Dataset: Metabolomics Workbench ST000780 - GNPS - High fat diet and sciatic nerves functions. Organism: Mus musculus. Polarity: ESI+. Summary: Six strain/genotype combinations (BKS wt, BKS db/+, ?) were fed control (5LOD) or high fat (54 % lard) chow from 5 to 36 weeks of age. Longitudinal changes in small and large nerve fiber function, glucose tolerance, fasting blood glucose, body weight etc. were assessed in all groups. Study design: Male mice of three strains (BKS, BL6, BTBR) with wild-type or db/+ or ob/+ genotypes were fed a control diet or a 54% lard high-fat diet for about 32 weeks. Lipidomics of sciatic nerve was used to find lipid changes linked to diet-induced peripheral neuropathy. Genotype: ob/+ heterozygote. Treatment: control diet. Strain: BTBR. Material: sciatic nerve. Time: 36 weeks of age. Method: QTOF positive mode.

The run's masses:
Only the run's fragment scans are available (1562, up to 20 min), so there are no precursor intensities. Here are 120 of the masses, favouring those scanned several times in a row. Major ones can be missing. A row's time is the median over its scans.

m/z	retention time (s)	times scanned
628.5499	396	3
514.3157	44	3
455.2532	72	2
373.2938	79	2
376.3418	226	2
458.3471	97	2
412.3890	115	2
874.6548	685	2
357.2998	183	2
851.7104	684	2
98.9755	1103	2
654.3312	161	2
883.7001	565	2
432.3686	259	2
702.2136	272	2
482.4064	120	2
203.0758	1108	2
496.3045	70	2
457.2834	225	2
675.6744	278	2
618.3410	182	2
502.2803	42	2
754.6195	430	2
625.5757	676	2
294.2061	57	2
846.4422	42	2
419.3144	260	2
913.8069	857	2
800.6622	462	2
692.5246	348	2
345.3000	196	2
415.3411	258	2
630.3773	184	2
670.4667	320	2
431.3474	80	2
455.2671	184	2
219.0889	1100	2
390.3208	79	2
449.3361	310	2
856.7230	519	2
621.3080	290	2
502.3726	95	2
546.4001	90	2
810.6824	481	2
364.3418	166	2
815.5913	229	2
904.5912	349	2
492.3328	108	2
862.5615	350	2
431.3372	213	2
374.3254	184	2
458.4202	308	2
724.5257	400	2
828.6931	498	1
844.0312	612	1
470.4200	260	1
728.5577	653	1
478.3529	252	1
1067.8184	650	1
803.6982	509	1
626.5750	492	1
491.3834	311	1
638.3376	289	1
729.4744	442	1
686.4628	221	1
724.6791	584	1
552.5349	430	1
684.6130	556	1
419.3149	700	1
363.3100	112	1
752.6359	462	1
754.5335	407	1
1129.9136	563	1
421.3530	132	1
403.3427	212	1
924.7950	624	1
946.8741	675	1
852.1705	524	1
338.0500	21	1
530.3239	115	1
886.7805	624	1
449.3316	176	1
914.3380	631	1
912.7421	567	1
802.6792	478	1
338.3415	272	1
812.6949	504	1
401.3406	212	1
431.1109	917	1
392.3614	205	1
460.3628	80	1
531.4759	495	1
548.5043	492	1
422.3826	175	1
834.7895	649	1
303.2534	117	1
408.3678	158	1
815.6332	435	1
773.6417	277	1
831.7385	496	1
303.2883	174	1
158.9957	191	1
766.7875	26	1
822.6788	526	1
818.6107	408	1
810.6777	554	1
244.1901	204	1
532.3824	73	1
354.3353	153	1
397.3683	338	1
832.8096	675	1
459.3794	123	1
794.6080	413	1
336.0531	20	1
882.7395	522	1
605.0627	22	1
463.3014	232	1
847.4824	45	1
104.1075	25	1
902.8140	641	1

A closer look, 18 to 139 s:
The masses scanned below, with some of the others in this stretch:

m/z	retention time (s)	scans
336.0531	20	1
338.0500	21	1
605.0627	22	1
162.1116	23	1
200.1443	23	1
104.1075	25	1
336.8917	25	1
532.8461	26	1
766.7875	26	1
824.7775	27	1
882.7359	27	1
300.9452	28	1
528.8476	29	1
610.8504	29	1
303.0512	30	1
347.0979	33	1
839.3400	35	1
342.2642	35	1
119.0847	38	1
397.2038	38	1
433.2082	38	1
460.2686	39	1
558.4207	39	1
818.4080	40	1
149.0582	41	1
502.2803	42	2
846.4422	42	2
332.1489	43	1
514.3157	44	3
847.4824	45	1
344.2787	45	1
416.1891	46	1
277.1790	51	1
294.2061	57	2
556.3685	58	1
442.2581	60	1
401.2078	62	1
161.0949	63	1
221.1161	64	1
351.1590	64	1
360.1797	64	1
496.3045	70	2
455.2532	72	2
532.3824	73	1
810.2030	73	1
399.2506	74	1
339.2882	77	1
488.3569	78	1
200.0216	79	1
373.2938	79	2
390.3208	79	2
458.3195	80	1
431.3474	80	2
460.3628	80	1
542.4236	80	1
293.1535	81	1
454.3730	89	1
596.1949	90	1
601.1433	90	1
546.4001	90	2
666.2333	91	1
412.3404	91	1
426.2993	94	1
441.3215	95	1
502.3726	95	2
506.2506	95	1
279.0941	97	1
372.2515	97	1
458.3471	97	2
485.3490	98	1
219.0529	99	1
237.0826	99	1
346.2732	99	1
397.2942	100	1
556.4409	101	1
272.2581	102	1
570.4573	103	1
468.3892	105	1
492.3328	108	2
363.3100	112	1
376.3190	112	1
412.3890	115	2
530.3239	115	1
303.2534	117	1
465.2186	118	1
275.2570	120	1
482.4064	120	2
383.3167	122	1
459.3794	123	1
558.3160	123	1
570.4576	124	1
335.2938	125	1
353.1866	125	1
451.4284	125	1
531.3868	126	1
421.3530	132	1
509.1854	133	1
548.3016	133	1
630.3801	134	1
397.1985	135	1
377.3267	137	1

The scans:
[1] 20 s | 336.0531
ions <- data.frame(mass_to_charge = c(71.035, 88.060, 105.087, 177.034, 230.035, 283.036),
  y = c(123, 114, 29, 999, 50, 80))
Reads as inorganic or metal-containing ion. This scan alone may not settle the call. Confidence 0.78.

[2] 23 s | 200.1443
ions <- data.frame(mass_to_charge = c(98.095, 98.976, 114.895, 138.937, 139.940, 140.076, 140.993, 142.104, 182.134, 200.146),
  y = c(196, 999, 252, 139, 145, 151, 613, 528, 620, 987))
Mass differences fit H2O to 182.134. By mass alone: 98.095 C6H12N+.

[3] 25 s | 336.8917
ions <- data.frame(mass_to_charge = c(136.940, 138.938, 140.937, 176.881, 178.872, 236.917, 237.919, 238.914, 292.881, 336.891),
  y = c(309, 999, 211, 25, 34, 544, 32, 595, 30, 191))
Reads as inorganic or metal-containing ion. Confidence 0.80.

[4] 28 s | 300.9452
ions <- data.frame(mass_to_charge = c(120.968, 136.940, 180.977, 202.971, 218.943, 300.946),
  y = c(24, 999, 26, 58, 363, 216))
Reads as inorganic or metal-containing ion. Confidence 0.80.

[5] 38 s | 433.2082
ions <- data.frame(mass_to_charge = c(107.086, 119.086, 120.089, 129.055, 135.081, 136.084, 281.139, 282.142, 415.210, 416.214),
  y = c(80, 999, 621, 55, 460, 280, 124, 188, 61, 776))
By mass alone: 135.081 C9H11O+, 119.086 C9H11+, 107.086 C8H11+.

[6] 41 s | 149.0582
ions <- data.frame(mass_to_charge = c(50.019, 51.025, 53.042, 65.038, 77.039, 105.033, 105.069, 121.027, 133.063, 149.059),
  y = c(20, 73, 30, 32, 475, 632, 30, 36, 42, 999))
Ion formula C9H9O2+; adduct and structure open. Confidence 1.00.
Fragment ions: 65.038: C5H5+; 77.039: C6H5+; 105.033: C7H5O+; 105.069: C8H9+; 149.059: precursor
Chance of each structure: 2-Hydroxyethyl benzoate, O=C(OCCO)c1ccccc1 as [M+H-H2O]+ (39%); 2-phenyl-1,3-dioxolan-2-ol, OC1(c2ccccc2)OCCO1 as [M+H-H2O]+ (6%); Vinyl benzoate, C=COC(=O)c1ccccc1 as [M+H]+ (6%); Cinnamic acid, O=C(O)C=Cc1ccccc1 as [M+H]+ (4%); not listed (45%)

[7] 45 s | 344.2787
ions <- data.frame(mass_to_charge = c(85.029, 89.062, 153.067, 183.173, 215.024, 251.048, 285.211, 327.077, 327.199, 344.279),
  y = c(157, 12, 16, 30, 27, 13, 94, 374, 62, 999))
Ion formula C19H38NO4+; adduct and structure open.

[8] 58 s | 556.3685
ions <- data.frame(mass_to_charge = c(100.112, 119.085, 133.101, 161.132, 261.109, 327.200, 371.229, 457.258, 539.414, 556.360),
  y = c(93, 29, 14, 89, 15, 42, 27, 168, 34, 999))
By mass alone: 161.132 C12H17+, 133.101 C10H13+, 119.085 C9H11+, 100.112 C6H14N+.

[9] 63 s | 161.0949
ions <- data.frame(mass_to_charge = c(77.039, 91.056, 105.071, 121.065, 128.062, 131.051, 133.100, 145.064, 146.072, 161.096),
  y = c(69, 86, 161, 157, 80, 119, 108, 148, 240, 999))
Ion formula C11H13O+; adduct and structure open. Confidence 1.00.
Fragment ions: 77.039: C6H5+; 105.071: C8H9+; 121.065: C8H9O+; 128.062: C10H8+•; 133.100: C10H13+; 145.064: C10H9O+; 146.072: C10H10O+•; 161.096: precursor

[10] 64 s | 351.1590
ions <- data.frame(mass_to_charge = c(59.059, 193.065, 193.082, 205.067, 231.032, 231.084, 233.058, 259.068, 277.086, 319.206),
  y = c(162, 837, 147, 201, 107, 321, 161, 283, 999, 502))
Tentatively CCOC(=O)C1C2c3ccccc3C(c3ccccc32)C1C(=O)OCC (C22H22O4, [M+H]+).

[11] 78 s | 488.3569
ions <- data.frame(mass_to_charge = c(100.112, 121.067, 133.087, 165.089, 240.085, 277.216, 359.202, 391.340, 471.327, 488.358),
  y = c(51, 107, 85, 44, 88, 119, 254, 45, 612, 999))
Ion formula C26H50NO7+; adduct and structure open. This scan alone may not settle the call.

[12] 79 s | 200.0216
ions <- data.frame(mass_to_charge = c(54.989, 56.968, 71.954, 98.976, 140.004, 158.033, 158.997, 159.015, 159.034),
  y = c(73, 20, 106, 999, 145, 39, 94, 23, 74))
Reads as calcium adduct ion (CaC6H10NO4+). Confidence 0.80.

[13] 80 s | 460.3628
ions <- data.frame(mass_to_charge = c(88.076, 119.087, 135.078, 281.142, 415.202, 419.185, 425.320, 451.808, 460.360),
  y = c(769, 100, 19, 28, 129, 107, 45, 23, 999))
Ranked ion formulas (unconfirmed): C25H50NO6+, score 0.15. By mass alone: 88.076 C4H10NO+.

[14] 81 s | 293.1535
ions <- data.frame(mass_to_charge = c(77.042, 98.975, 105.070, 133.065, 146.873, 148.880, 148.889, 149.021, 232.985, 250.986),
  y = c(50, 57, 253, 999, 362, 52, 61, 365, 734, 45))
Tentative composition C20H21O2+.

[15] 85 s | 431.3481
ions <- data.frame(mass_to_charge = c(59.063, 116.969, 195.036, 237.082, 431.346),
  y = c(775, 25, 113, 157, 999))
Ion formula C23H47N2O5+; adduct and structure open. This ion alone may not settle the call. Some main peaks are unassigned, so the spectrum may be mixed.

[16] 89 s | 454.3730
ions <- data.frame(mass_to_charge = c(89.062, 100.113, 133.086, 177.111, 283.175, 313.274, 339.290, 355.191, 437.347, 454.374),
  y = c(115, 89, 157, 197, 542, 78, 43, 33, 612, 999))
Tentatively CCCCCCCCCCCOCCOCCOCCOCCOCCOCCO or a related isomer (C23H48O7, [M+NH4]+). Confidence 0.50. Likely class: Organooxygen compounds.
Fragment ions: 133.086: C6H13O3+; 177.111: C8H17O4+; 283.175: C12H27O7+; 339.290: C21H39O3+; 437.347: C23H49O7+; 454.374: precursor
Chance of each structure for C23H48O7 [M+NH4]+: CCCCCCCCCCCOCCOCCOCCOCCOCCOCCO (39%); CCCCCCCCCC(C)OCCOCCOCCOCCOCCOCCO (in silico) (3%); not listed (58%)

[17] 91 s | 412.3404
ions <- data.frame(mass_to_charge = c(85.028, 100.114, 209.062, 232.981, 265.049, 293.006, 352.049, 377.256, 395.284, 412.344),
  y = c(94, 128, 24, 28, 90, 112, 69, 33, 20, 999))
Level 3: CAR 17:1 | C24H45NO4 | [M+H]+.
Fragment ions: 85.028: C4H5O2+; 412.344: precursor

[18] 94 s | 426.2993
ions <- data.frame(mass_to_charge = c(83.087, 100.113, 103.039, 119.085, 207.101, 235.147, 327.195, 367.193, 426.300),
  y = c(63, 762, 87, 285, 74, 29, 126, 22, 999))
Tentative composition C27H40NO3+. Confidence 0.85.
Fragment ions: 100.113: C6H14N+; 103.039: C4H7O3+; 119.085: C9H11+; 207.101: C12H15O3+; 327.195: C21H27O3+; 426.300: precursor

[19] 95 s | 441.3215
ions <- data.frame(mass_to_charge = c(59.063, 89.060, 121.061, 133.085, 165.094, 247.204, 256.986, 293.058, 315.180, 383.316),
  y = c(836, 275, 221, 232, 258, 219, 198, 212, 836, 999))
C25H45O6+; most likely C25H44O6 as [M+H]+. No structure assigned. This scan alone may not settle the call. Confidence 0.90.
Fragment ions: 315.180: C16H27O6+; 383.316: C23H43O4+

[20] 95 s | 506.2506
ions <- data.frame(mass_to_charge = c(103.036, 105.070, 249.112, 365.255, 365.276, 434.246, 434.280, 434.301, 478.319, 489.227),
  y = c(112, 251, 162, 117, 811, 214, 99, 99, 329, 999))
Mass differences fit NH3 to 489.227. By mass alone: 105.070 C8H9+.

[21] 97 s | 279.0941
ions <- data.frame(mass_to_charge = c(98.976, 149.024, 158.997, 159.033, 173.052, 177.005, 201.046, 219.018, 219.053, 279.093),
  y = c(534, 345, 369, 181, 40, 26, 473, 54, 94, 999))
Ion formula C18H16OP+; adduct and structure open.

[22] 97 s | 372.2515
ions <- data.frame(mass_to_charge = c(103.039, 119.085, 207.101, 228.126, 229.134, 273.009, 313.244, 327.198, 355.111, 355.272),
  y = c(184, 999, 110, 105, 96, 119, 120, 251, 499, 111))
By mass alone: 119.085 C9H11+, 103.039 C4H7O3+.

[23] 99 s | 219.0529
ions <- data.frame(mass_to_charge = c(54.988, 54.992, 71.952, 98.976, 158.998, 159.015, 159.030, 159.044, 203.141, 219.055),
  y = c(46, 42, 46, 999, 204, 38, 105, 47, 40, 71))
Reads as metal adduct ion. Confidence 0.60.

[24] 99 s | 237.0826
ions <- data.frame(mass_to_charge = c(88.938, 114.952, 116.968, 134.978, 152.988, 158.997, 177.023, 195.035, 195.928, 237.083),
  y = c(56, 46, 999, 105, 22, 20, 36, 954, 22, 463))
Reads as inorganic or metal-containing ion. Confidence 0.93.

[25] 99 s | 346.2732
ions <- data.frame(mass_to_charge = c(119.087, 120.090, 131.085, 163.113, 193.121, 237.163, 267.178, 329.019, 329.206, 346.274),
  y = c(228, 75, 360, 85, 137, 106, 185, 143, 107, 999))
Ion formula C22H36NO2+; adduct and structure open. This scan alone may not settle the call.

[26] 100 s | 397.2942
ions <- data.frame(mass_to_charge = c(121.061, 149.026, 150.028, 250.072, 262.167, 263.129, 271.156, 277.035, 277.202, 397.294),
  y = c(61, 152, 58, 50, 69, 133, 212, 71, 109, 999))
Ion formula C23H41O5+; adduct and structure open. This scan alone may not settle the call.

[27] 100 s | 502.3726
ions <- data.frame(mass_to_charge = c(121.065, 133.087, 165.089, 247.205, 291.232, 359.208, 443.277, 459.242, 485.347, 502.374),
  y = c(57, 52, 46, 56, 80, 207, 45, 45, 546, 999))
C27H52NO7+; most likely C27H48O7 as [M+NH4]+. No structure assigned. Confidence 0.88. Likely class: Benzene and substituted derivatives.
Fragment ions: 121.065: C8H9O+; 247.205: C17H27O+; 359.208: C18H31O7+; 485.347: C27H49O7+; 502.374: precursor
Chance of each structure for C27H48O7 [M+NH4]+: CCCCCCC(C)(C)c1ccc(OCCOCCOCCOCCOCCOCCO)cc1 (13%); CCCCCCCCCc1ccc(OCCOCCOCCOCCOCCOCCO)cc1 (12%); not listed (75%)

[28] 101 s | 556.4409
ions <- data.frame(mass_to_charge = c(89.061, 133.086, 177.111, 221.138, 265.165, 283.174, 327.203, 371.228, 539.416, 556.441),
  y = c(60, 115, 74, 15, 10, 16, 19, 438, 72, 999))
Likely Octaethylene glycol monododecyl ether, CCCCCCCCCCCCOCCOCCOCCOCCOCCOCCOCCOCCO or a close isomer (C28H58O9, [M+NH4]+). Confidence 0.71. Likely class: Organooxygen compounds.
Fragment ions: 89.061: C4H9O2+; 133.086: C6H13O3+; 177.111: C8H17O4+; 327.203: C14H31O8+; 371.228: C16H35O9+; 539.416: C28H59O9+; 556.441: precursor

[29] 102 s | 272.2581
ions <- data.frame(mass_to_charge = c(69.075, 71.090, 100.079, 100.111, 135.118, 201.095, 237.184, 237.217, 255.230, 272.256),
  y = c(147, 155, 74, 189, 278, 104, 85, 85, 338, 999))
Not annotated.

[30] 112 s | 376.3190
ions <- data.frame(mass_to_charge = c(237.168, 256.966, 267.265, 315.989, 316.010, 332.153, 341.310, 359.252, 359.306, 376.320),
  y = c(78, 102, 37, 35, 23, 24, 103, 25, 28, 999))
No annotation.

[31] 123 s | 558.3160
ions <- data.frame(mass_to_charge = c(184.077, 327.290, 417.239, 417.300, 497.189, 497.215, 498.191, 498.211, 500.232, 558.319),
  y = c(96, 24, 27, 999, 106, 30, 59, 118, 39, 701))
Ion formula C28H49NO8P+; adduct and structure open. This scan alone may not settle the call. Confidence 0.91.
Fragment ions: 184.077: C12H10NO+; 417.300: C26H41O4+; 558.319: precursor

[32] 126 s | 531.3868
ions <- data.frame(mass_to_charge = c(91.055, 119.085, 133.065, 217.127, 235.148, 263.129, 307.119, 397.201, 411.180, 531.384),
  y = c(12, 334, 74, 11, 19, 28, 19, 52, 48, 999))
C27H56NaO8+; most likely C27H56O8 as [M+Na]+. No structure assigned. Confidence 0.86. Likely class: Organooxygen compounds. This ion alone may not settle the call.
Fragment ions: 119.085: C9H11+; 133.065: C9H9O+; 531.384: precursor

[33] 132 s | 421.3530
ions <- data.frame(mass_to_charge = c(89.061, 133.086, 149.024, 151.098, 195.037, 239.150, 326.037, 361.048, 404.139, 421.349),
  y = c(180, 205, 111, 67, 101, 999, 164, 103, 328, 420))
Tentative composition C23H49O6+. Confidence 0.56.
Fragment ions: 239.150: C10H23O6+; 421.349: precursor
Chance of each structure for C23H48O6 [M+H]+: 2-[2-[2-[2-(2-tridecoxyethoxy)ethoxy]ethoxy]ethoxy]ethanol, CCCCCCCCCCCCCOCCOCCOCCOCCOCCO (12%); CCCCCCCCCC(CCC)OCCOCCOCCOCCOCCO (4%); not listed (84%)

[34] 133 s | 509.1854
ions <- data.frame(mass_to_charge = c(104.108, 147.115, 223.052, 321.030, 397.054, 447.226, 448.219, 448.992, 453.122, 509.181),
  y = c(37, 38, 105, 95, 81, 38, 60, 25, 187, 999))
Mass differences fit C4H8 to 453.122. By mass alone: 104.108 C5H14NO+.

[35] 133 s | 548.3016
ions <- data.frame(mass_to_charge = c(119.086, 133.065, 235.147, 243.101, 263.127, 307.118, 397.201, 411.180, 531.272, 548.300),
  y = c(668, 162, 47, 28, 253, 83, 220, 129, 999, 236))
C33H42NO6+; most likely C33H38O6 as [M+NH4]+. No structure assigned. Confidence 0.90.
Fragment ions: 119.086: C9H11+; 133.065: C9H9O+; 235.147: C18H19+; 263.127: C15H19O4+; 307.118: C16H19O6+; 397.201: C24H29O5+; 411.180: C24H27O6+; 531.272: C33H39O6+; 548.300: precursor

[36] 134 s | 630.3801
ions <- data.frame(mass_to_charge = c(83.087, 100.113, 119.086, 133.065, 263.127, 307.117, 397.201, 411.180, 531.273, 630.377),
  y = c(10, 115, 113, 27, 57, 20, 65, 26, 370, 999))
Ranked ion formulas (unconfirmed): C39H52NO6+, score 0.13. By mass alone: 119.086 C9H11+, 100.113 C6H14N+.

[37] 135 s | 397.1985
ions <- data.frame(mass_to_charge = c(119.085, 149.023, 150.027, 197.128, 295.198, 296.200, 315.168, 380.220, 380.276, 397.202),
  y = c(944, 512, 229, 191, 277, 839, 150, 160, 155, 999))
Tentative composition C22H30NaO5+. This scan alone may not settle the call.

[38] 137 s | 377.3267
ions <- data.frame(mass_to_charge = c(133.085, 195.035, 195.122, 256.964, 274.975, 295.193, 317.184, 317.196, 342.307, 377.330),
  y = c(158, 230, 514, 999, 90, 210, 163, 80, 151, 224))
Tentative composition C21H45O5+.

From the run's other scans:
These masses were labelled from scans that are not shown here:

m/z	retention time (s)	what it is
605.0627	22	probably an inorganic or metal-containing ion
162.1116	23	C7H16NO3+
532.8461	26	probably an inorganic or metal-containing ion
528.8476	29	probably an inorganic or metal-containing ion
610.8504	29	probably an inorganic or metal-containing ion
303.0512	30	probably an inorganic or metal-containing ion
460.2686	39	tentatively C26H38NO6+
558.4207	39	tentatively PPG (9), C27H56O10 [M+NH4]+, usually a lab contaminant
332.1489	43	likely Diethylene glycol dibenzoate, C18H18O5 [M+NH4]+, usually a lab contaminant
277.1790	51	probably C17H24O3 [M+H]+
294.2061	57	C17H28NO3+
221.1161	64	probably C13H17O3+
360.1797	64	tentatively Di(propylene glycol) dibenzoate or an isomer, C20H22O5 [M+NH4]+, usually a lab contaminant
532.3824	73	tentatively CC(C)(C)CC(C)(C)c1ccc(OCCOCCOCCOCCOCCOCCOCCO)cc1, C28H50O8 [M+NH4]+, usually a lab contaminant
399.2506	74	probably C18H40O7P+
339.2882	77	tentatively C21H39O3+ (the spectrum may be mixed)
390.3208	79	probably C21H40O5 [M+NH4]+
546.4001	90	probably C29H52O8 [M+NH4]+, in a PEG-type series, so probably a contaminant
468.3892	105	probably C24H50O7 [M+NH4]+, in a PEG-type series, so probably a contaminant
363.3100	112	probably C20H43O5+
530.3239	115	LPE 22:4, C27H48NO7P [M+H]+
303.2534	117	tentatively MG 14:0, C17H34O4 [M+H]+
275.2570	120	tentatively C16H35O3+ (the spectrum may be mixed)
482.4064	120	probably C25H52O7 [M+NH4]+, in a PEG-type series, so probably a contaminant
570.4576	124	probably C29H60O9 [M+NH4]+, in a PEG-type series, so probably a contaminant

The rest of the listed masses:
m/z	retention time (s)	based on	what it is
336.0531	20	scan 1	probably an inorganic or metal-containing ion
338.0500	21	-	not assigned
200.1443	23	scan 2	not assigned
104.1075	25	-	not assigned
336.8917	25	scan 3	probably an inorganic or metal-containing ion
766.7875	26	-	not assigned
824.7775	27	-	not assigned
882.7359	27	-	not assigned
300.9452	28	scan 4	probably an inorganic or metal-containing ion
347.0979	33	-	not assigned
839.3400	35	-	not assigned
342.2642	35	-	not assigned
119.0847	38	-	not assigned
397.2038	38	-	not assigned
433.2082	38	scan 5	not assigned
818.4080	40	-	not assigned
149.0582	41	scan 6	C9H9O2+
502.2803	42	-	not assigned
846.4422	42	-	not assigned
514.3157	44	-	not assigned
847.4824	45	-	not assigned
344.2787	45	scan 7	probably C19H38NO4+
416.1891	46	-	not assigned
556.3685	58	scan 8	not assigned
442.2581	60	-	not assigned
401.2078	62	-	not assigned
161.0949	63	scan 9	C11H13O+
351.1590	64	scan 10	tentatively CCOC(=O)C1C2c3ccccc3C(c3ccccc32)C1C(=O)OCC, C22H22O4 [M+H]+
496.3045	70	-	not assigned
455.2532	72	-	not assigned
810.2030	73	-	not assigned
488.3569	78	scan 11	probably C26H50NO7+
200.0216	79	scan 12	probably a calcium adduct ion
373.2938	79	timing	probably [M+H]+ of the molecule that gives 390.3208 (C21H40O5)
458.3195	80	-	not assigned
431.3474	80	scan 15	probably C23H47N2O5+ (the spectrum may be mixed)
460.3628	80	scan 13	not assigned
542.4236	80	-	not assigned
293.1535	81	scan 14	tentatively C20H21O2+
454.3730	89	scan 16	tentatively CCCCCCCCCCCOCCOCCOCCOCCOCCOCCO or an isomer, C23H48O7 [M+NH4]+, usually a lab contaminant
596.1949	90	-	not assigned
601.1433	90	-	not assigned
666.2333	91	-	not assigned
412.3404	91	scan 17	CAR 17:1, C24H45NO4 [M+H]+
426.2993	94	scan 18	tentatively C27H40NO3+
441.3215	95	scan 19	probably C25H44O6 [M+H]+
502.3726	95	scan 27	probably C27H48O7 [M+NH4]+, in a PEG-type series, so probably a contaminant
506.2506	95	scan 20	not assigned
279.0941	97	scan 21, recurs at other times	probably C18H16OP+ (perhaps background, or a peak's tail)
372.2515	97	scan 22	not assigned
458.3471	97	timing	probably [M+NH4]+ of the molecule that gives 441.3215 (C25H44O6)
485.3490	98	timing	probably [M+H]+ of the molecule that gives 502.3726 (C27H48O7), in a PEG-type series, so probably a contaminant
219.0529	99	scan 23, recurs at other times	probably a metal adduct ion (perhaps background, or a peak's tail)
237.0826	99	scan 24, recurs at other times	probably an inorganic or metal-containing ion (perhaps background, or a peak's tail)
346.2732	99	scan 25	probably C22H36NO2+
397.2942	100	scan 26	probably C23H41O5+
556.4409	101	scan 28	likely Octaethylene glycol monododecyl ether or an isomer, C28H58O9 [M+NH4]+, usually a lab contaminant
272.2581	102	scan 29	not assigned
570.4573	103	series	probably a PEG-type polymer or detergent, one of a series 44.026 Da apart in neutral mass
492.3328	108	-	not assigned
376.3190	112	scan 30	not assigned
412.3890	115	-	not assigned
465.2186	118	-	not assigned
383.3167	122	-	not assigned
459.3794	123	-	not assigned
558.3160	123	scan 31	probably C28H49NO8P+
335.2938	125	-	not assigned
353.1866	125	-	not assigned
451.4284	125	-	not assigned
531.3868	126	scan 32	probably C27H56O8 [M+Na]+
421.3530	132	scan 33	tentatively C23H49O6+
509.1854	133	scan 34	not assigned
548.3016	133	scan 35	probably C33H38O6 [M+NH4]+
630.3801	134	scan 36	not assigned
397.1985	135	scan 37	tentatively C22H30NaO5+
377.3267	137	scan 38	tentatively C21H45O5+

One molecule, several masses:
- At 79 s, 2 masses probably come from one molecule, C21H40O5: 390.3208 [M+NH4]+ and 373.2938 [M+H]+.
- At 95 s, 2 masses probably come from one molecule, C25H44O6: 441.3215 [M+H]+ and 458.3471 [M+NH4]+.
- At 95 s, 2 masses probably come from one molecule, C27H48O7, in a PEG-type series, so probably a contaminant: 502.3726 [M+NH4]+ and 485.3490 [M+H]+.